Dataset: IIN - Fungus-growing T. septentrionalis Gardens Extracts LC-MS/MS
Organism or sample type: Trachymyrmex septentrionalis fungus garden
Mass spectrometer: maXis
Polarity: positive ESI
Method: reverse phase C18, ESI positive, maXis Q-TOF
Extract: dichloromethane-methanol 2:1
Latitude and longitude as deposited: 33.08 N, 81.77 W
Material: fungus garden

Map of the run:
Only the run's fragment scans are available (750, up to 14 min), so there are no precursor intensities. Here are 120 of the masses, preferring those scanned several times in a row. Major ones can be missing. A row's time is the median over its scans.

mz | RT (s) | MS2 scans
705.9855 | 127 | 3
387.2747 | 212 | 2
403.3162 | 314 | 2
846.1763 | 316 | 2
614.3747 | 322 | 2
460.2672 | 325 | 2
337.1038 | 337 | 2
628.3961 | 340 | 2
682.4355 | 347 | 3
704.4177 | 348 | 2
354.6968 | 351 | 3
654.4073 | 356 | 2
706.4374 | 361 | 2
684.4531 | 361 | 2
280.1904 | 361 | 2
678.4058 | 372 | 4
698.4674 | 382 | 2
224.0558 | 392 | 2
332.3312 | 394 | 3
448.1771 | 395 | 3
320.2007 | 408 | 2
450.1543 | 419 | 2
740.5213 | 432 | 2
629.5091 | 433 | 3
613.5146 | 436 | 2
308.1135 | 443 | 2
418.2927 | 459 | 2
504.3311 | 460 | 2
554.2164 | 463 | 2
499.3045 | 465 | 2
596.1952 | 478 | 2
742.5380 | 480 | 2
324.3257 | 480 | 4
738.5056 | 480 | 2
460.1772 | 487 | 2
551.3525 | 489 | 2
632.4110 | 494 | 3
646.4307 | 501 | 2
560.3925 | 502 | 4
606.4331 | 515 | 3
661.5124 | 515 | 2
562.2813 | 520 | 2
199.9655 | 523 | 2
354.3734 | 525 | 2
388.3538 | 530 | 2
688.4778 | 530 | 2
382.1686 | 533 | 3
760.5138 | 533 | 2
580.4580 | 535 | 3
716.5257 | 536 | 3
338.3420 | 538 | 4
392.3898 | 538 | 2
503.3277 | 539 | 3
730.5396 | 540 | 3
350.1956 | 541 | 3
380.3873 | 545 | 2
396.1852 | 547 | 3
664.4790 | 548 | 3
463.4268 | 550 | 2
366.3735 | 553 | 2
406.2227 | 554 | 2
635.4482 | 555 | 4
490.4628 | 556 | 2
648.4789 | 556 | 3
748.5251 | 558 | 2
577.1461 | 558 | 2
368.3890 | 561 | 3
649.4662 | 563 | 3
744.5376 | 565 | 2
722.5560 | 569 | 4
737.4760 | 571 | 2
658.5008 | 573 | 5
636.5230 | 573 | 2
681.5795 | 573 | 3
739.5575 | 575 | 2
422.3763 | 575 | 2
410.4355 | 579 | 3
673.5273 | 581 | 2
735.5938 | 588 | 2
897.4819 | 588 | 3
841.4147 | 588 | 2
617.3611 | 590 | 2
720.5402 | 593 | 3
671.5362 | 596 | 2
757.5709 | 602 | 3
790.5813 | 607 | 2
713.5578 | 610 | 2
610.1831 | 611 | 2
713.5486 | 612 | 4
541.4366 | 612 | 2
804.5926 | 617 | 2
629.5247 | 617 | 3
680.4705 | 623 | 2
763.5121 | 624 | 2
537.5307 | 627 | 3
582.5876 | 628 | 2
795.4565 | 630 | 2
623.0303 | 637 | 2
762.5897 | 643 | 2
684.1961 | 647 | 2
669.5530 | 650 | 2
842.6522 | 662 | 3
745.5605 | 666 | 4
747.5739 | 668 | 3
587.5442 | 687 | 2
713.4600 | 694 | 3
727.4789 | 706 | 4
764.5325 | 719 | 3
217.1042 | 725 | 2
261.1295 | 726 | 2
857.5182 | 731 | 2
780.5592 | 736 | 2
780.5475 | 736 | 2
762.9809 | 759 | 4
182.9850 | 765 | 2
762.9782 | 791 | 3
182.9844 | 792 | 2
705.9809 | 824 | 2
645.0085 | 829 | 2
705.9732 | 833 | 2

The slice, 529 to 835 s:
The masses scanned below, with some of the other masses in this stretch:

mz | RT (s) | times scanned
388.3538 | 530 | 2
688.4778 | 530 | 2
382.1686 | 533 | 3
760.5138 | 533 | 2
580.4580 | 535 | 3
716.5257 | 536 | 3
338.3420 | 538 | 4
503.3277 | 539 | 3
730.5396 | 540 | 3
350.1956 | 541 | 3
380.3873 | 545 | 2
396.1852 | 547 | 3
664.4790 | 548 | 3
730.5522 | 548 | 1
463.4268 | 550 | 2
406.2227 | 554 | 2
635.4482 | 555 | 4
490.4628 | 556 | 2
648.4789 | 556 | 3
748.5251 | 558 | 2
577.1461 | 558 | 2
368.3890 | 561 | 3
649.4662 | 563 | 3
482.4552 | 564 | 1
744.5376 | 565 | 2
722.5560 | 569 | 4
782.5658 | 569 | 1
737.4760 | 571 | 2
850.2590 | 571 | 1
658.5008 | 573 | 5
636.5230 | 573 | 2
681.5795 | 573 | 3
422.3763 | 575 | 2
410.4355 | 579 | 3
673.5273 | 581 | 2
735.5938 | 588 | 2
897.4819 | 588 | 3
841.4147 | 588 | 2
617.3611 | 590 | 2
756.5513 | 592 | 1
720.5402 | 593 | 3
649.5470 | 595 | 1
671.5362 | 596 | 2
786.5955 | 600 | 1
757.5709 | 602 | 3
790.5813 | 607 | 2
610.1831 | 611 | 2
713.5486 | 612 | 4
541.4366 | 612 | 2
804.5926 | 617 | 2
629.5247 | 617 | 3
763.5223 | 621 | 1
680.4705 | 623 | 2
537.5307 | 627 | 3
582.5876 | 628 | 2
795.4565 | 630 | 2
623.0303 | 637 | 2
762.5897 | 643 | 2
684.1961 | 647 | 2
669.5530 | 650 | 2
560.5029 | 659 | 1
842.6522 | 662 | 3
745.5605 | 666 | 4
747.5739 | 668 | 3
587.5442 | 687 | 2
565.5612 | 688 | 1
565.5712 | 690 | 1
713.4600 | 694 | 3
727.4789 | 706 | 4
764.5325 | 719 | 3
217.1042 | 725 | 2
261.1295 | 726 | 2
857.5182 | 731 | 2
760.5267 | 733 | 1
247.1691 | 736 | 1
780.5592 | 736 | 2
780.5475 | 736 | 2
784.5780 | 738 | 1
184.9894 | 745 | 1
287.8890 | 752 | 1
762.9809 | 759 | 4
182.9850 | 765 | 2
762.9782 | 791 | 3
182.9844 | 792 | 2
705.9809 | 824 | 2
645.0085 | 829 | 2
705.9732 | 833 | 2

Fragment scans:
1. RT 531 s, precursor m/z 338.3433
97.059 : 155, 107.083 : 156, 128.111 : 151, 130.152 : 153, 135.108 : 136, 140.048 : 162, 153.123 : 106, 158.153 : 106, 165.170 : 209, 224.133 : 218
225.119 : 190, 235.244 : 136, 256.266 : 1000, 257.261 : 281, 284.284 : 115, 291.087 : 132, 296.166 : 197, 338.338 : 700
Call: Composition C22H44NO+; not identified further. This scan alone may not settle the call. Some main peaks are unassigned, so the spectrum may be mixed.

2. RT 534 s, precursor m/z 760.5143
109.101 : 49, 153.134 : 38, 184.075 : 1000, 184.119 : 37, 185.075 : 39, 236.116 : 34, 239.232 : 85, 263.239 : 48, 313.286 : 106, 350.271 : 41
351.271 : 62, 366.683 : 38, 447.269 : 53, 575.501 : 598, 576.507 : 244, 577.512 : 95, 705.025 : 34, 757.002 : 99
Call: [M+H]+ of PS 34:2, C40H74NO10P (rule-based lipid annotation).
Assigned peaks: 109.101 C8H13+; 263.239 C18H31O+; 350.271 C21H36NO3+; 351.271 C18H39O6+; 447.269 C19H44O9P+; 575.501 C37H67O4+

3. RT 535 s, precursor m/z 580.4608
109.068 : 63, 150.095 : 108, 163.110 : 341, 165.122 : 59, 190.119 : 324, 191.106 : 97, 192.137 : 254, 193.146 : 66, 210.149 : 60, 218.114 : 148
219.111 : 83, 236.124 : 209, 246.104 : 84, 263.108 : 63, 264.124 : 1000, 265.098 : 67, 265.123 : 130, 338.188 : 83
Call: Tentative composition C34H62NO6+. Another ion of the same compound would help confirm this. Estimated probability 0.66.
Assigned peaks: 191.106 C12H15O2+; 192.137 C12H18NO+; 210.149 C12H20NO2+; 264.124 C14H18NO4+; 265.123 C18H17O2+

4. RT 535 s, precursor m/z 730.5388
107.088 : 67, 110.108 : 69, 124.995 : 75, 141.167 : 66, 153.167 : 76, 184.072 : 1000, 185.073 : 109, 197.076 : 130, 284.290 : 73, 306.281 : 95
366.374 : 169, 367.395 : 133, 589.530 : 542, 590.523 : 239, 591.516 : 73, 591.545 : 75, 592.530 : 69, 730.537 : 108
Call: [M+H]+ of PC 32:2, C40H76NO8P (rule-based lipid annotation). Sum composition; the individual chains are not resolved.
Assigned peaks: 184.072 C5H15NO4P+; 306.281 C20H36NO+; 366.374 C24H48NO+; 367.395 C25H51O+; 589.530 C35H74O4P+; 590.523 C34H73NO4P+; 730.537 precursor

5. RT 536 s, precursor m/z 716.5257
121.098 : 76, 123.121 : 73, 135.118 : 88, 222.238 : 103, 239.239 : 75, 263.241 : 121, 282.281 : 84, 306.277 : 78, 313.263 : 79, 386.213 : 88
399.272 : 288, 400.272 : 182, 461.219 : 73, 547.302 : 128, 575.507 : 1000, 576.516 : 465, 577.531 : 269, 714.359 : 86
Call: [M+H]+ of PE 34:2, C39H74NO8P (rule-based lipid annotation).
Assigned peaks: 135.118 C10H15+; 306.277 C20H36NO+; 575.507 C37H67O4+

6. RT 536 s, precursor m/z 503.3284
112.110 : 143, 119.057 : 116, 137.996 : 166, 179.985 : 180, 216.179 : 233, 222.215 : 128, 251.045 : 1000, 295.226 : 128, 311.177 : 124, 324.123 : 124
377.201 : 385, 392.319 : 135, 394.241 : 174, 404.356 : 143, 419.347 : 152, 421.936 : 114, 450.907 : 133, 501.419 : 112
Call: Tentative composition C30H48O4P+. This scan alone may not settle the call. Some main peaks are unassigned, so the spectrum may be mixed.

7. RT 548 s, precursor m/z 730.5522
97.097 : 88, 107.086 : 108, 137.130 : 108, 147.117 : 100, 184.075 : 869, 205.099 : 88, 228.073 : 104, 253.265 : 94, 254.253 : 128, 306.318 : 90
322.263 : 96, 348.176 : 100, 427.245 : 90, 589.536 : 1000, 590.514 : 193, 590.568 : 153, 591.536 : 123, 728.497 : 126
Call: Mass differences fit C2H8NO4P to 589.536. By mass alone: 147.117 C11H15+, 107.086 C8H11+. No confident formula. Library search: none.

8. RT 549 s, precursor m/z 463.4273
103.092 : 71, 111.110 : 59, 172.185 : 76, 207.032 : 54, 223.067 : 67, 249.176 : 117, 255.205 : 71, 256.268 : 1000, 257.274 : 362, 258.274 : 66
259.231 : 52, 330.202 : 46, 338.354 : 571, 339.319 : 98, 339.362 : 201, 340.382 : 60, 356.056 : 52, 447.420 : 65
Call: Tentative composition C29H55N2O2+. This scan alone may not settle the call. Some main peaks are unassigned, so the spectrum may be mixed.

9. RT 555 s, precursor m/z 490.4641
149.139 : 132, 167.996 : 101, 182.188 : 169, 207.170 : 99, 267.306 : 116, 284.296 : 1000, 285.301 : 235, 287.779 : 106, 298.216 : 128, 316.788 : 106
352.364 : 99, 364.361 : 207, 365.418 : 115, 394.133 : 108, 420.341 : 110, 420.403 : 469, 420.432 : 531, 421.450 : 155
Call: Tentative composition C32H60NO2+. This scan alone may not settle the call.

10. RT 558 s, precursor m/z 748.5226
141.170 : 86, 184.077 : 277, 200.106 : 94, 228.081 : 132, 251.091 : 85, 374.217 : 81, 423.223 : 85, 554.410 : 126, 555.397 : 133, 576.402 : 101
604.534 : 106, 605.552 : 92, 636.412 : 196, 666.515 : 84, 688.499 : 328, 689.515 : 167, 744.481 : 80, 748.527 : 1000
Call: Mass differences fit C2H4O2 to 688.499. Candidate ion formulas, none certain: C41H76NNaO7P+ 0.18. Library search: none.

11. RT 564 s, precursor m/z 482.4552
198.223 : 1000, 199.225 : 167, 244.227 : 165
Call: Composition C30H60NO3+; not identified further. Estimated probability 0.94.
Assigned peaks: 198.223 C13H28N+; 244.227 C14H30NO2+

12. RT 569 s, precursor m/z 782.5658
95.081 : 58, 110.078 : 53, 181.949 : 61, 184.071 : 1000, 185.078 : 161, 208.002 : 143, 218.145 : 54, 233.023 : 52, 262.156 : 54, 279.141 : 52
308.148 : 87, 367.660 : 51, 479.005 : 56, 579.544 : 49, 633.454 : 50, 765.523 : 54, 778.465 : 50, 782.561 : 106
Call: Tentative composition C44H81NO8P+.

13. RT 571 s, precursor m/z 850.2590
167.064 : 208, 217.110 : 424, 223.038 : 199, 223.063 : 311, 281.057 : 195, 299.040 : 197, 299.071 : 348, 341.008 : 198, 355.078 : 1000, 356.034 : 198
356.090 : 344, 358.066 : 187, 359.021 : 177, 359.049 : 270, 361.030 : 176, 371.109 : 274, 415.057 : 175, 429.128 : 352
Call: Likely siloxane background ion. This scan alone may not settle the call. Estimated probability 0.93.

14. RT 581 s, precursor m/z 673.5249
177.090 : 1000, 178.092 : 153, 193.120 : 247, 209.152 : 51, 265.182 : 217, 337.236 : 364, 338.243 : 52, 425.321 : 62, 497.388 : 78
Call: Candidate ion formulas, none certain: C35H75N2NaO6P+ 0.12. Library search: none.

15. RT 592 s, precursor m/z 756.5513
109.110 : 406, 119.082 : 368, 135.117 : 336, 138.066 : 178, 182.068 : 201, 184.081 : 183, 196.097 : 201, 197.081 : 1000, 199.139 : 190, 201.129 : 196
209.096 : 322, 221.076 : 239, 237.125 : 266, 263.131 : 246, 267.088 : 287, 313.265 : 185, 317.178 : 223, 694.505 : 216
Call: Tentative composition C42H79NO8P+. Estimated probability 0.58.
Assigned peaks: 135.117 C10H15+; 196.097 C10H14NO3+; 197.081 C10H13O4+; 209.096 C15H13O+; 237.125 C10H22O4P+

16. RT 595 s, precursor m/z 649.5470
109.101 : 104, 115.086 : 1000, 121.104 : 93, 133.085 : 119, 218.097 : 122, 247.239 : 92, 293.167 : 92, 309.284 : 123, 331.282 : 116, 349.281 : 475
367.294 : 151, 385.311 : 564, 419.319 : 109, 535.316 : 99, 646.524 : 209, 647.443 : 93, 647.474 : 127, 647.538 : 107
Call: By mass alone: 115.086 C5H11N2O+, 109.101 C8H13+. No confident formula. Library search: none.

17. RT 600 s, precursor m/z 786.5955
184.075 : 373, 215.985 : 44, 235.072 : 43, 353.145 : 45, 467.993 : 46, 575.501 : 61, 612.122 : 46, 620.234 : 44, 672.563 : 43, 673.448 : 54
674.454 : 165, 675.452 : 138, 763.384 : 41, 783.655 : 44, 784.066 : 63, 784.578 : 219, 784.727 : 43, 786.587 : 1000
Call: [M+H]+ of PC 36:2, C44H84NO8P (rule-based lipid annotation). Sum composition; the individual chains are not resolved.
Assigned peaks: 235.072 C9H16O5P+; 575.501 C37H67O4+; 672.563 C39H79NO5P+

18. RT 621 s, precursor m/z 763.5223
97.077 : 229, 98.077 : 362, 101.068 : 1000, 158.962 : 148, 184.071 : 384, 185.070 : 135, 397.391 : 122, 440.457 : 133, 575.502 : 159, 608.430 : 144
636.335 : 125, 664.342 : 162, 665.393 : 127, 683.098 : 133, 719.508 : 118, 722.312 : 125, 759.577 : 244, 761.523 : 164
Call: Tentative composition C39H76N2O10P+.

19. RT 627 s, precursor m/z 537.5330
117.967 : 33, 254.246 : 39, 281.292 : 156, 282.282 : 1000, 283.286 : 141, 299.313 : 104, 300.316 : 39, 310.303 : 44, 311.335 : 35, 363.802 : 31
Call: Composition C34H69N2O2+; not identified further.

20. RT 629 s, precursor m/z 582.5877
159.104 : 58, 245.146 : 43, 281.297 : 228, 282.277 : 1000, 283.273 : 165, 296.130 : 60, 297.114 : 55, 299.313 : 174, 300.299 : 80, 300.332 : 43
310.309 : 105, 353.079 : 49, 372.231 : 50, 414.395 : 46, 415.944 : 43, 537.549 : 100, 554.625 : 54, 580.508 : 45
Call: Tentative composition C36H76N3O2+. This scan alone may not settle the call. Estimated probability 0.68.
Assigned peaks: 281.297 C18H37N2+; 282.277 C18H36NO+; 283.273 C17H35N2O+; 300.299 C17H38N3O+; 310.309 C20H40NO+
Candidates for C36H72N2O2 [M+NH4]+, with the chance of each: N-[2-(hexadecanoylamino)ethyl]octadecanamide, CCCCCCCCCCCCCCCCCC(=O)NCCNC(=O)CCCCCCCCCCCCCCC 35%; something else 65%

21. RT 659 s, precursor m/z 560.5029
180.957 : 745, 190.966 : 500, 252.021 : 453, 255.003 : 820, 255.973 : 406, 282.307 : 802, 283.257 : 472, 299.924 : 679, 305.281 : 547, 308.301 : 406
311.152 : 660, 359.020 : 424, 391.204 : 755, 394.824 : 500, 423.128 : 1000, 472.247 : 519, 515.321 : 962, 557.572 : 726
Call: Tentative composition C34H67NNaO3+. Another ion of the same compound would help confirm this.

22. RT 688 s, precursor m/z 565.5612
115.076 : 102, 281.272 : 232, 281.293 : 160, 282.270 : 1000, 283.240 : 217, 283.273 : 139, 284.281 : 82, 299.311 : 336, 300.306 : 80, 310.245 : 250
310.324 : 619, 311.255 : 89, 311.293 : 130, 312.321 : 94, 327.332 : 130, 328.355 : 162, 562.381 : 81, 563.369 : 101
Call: Tentative composition C36H73N2O2+. This scan alone may not settle the call. Some main peaks are unassigned, so the spectrum may be mixed.

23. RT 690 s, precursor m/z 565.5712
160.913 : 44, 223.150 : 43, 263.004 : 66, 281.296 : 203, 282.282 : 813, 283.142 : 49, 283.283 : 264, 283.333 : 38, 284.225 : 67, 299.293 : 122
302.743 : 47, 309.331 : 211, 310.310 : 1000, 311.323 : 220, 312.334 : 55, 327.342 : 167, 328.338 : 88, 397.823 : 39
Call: Composition C36H73N2O2+; not identified further. This scan alone may not settle the call.

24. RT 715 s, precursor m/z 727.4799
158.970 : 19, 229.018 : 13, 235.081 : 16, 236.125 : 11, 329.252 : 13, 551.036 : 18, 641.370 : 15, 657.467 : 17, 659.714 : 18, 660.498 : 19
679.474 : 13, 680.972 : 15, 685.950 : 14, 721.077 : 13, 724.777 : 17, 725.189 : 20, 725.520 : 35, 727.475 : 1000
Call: Mass differences fit CH4S to 679.474. No confident formula. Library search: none.

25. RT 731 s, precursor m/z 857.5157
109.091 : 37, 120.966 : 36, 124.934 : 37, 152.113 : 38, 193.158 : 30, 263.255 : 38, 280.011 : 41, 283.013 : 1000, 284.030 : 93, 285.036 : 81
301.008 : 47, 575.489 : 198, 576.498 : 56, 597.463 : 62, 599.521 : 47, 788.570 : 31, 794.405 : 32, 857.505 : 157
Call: Likely the lipid PI 34:2 (C43H79O13P, [M+Na]+). Estimated probability 0.75.
Assigned peaks: 301.008 C9H11NaO8P+; 857.505 precursor

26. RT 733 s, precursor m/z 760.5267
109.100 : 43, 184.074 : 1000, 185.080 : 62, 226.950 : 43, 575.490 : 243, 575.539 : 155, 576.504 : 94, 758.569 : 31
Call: [M+H]+ of PC O-36:8, C44H74NO7P (rule-based lipid annotation).
Assigned peaks: 109.100 C8H13+; 575.539 C38H71O3+

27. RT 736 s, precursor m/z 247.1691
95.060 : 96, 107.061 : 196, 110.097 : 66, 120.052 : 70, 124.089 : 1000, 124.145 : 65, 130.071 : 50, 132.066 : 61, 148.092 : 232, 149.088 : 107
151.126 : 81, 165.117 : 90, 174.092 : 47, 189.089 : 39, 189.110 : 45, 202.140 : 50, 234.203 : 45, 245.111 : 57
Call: Tentative composition C16H23O2+. Estimated probability 0.88.

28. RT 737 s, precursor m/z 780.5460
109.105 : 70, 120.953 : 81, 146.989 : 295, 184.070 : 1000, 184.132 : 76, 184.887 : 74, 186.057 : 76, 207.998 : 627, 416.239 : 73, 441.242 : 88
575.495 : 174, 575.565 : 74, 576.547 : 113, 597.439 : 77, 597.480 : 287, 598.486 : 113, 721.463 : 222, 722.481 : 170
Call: Tentative composition C44H79NO8P+. This scan alone may not settle the call.

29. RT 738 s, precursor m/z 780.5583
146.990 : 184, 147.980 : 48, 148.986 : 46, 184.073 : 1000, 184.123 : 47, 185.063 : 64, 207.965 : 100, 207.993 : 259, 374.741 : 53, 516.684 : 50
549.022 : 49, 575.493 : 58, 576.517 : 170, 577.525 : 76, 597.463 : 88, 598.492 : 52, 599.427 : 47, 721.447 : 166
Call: Tentative composition C44H79NO8P+. This scan alone may not settle the call. Estimated probability 0.60.
Assigned peaks: 147.980 C3H3NO4P+; 184.073 C5H15NO4P+; 207.965 C4H3NO7P+; 598.492 C35H69NO4P+

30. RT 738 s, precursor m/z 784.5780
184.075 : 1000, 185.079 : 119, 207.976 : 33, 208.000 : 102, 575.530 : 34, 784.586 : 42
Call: C44H83NO8P+; most likely C44H82NO8P as [M+H]+. No structure assigned. Estimated probability 0.75. Likely class: Glycerophospholipids.
Assigned peaks: 208.000 C5H7NO6P+; 784.586 precursor

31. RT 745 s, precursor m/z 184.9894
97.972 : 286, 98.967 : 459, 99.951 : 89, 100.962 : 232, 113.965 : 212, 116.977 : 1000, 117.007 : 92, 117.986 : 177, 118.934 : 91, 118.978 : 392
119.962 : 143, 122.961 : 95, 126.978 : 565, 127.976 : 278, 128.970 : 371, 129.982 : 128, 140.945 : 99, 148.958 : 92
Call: Likely inorganic or metal-containing ion. This scan alone may not settle the call. Estimated probability 0.76.

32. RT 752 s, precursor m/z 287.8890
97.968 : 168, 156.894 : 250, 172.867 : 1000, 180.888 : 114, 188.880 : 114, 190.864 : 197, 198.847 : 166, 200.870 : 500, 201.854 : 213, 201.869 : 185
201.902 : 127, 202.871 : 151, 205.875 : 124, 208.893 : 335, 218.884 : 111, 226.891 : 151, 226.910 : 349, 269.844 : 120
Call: Tentative composition C4H5Cl2KNO5S+. This scan alone may not settle the call. Some main peaks are unassigned, so the spectrum may be mixed.

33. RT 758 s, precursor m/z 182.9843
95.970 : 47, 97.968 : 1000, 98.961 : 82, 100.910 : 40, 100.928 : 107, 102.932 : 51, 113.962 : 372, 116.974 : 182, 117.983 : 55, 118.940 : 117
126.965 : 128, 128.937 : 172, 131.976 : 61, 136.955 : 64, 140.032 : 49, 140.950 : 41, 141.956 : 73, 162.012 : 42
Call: Likely inorganic or metal-containing ion. Estimated probability 0.80.

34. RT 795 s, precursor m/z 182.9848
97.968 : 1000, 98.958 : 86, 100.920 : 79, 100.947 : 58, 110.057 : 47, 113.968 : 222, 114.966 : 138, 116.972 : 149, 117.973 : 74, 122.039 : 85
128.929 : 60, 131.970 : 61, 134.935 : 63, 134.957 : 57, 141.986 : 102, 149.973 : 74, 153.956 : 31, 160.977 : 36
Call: Likely inorganic or metal-containing ion. This scan alone may not settle the call. Estimated probability 0.78.

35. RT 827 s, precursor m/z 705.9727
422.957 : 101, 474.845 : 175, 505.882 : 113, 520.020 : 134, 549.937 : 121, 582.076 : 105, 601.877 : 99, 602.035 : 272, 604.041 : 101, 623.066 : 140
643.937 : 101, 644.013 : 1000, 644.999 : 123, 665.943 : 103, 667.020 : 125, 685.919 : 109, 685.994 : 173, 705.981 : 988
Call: Best formula C19H22FNO20S2 as [M+K]+; not identified further.
Assigned peaks: 601.877 C13H9KNO20S2+; 602.035 C17H22FKNO19+; 604.041 C18H22NO20S+; 665.943 C16H18FKNO20S2+ (C3H4 lost); 705.981 precursor

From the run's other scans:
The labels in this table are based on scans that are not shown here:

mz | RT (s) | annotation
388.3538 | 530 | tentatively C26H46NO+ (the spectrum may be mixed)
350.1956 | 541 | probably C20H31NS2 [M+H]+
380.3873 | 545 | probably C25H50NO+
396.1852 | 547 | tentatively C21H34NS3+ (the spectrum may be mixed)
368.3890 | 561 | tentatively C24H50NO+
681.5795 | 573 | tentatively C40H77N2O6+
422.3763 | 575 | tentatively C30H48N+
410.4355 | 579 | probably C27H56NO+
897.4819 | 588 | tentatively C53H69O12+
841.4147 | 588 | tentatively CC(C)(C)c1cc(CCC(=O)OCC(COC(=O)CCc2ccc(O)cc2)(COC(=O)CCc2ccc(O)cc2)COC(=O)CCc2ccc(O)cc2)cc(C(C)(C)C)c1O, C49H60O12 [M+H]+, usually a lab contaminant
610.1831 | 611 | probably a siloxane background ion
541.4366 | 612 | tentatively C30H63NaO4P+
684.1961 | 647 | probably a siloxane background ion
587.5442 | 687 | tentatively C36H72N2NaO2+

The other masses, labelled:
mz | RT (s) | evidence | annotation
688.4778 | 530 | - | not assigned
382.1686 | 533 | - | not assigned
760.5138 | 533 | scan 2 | PS 34:2, C40H74NO10P [M+H]+
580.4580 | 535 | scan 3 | tentatively C34H62NO6+
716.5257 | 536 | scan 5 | PE 34:2, C39H74NO8P [M+H]+
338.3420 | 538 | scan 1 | probably C22H44NO+ (the spectrum may be mixed)
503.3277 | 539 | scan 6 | tentatively C30H48O4P+ (the spectrum may be mixed)
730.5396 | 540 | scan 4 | PC 32:2, C40H76NO8P [M+H]+
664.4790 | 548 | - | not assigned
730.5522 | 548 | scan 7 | not assigned
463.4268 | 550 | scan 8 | tentatively C29H55N2O2+ (the spectrum may be mixed)
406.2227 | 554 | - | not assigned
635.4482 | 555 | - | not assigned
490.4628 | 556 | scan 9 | tentatively C32H60NO2+
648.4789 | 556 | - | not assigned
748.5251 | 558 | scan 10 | not assigned
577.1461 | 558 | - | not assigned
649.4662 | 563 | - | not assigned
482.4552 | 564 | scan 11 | C30H60NO3+
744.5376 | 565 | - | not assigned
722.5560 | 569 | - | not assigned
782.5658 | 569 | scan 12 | tentatively C44H81NO8P+
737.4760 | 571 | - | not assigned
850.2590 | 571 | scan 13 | probably a siloxane background ion
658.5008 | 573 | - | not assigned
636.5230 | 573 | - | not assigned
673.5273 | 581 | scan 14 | not assigned
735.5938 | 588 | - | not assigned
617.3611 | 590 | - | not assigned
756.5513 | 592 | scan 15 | tentatively C42H79NO8P+
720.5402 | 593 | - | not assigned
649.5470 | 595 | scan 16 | not assigned
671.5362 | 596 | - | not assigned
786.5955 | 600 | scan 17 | PC 36:2, C44H84NO8P [M+H]+
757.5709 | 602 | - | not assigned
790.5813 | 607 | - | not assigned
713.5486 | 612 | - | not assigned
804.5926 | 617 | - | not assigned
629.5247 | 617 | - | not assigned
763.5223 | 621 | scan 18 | tentatively C39H76N2O10P+
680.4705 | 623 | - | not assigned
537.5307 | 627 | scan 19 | probably C34H69N2O2+
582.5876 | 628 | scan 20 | tentatively C36H76N3O2+
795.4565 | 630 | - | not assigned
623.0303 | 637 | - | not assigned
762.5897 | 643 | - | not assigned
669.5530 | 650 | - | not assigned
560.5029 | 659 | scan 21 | tentatively C34H67NNaO3+
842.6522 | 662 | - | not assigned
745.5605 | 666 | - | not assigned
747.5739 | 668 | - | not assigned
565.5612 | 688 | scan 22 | tentatively C36H73N2O2+ (the spectrum may be mixed)
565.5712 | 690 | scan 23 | probably C36H73N2O2+
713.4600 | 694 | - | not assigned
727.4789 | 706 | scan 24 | not assigned
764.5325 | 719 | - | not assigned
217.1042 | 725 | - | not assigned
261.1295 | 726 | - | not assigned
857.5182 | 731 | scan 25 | likely PI 34:2, C43H79O13P [M+Na]+
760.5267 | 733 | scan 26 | PC O-36:8, C44H74NO7P [M+H]+
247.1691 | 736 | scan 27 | tentatively C16H23O2+
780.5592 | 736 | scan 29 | tentatively C44H79NO8P+
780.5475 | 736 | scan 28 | tentatively C44H79NO8P+
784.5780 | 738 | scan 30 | probably C44H82NO8P [M+H]+
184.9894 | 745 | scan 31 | probably an inorganic or metal-containing ion
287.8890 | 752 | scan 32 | tentatively C4H5Cl2KNO5S+ (the spectrum may be mixed)
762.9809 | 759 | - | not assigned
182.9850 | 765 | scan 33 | probably an inorganic or metal-containing ion
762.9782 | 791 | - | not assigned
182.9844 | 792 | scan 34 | probably an inorganic or metal-containing ion
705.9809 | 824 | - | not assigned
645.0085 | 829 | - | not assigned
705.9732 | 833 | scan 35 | probably C19H22FNO20S2 [M+K]+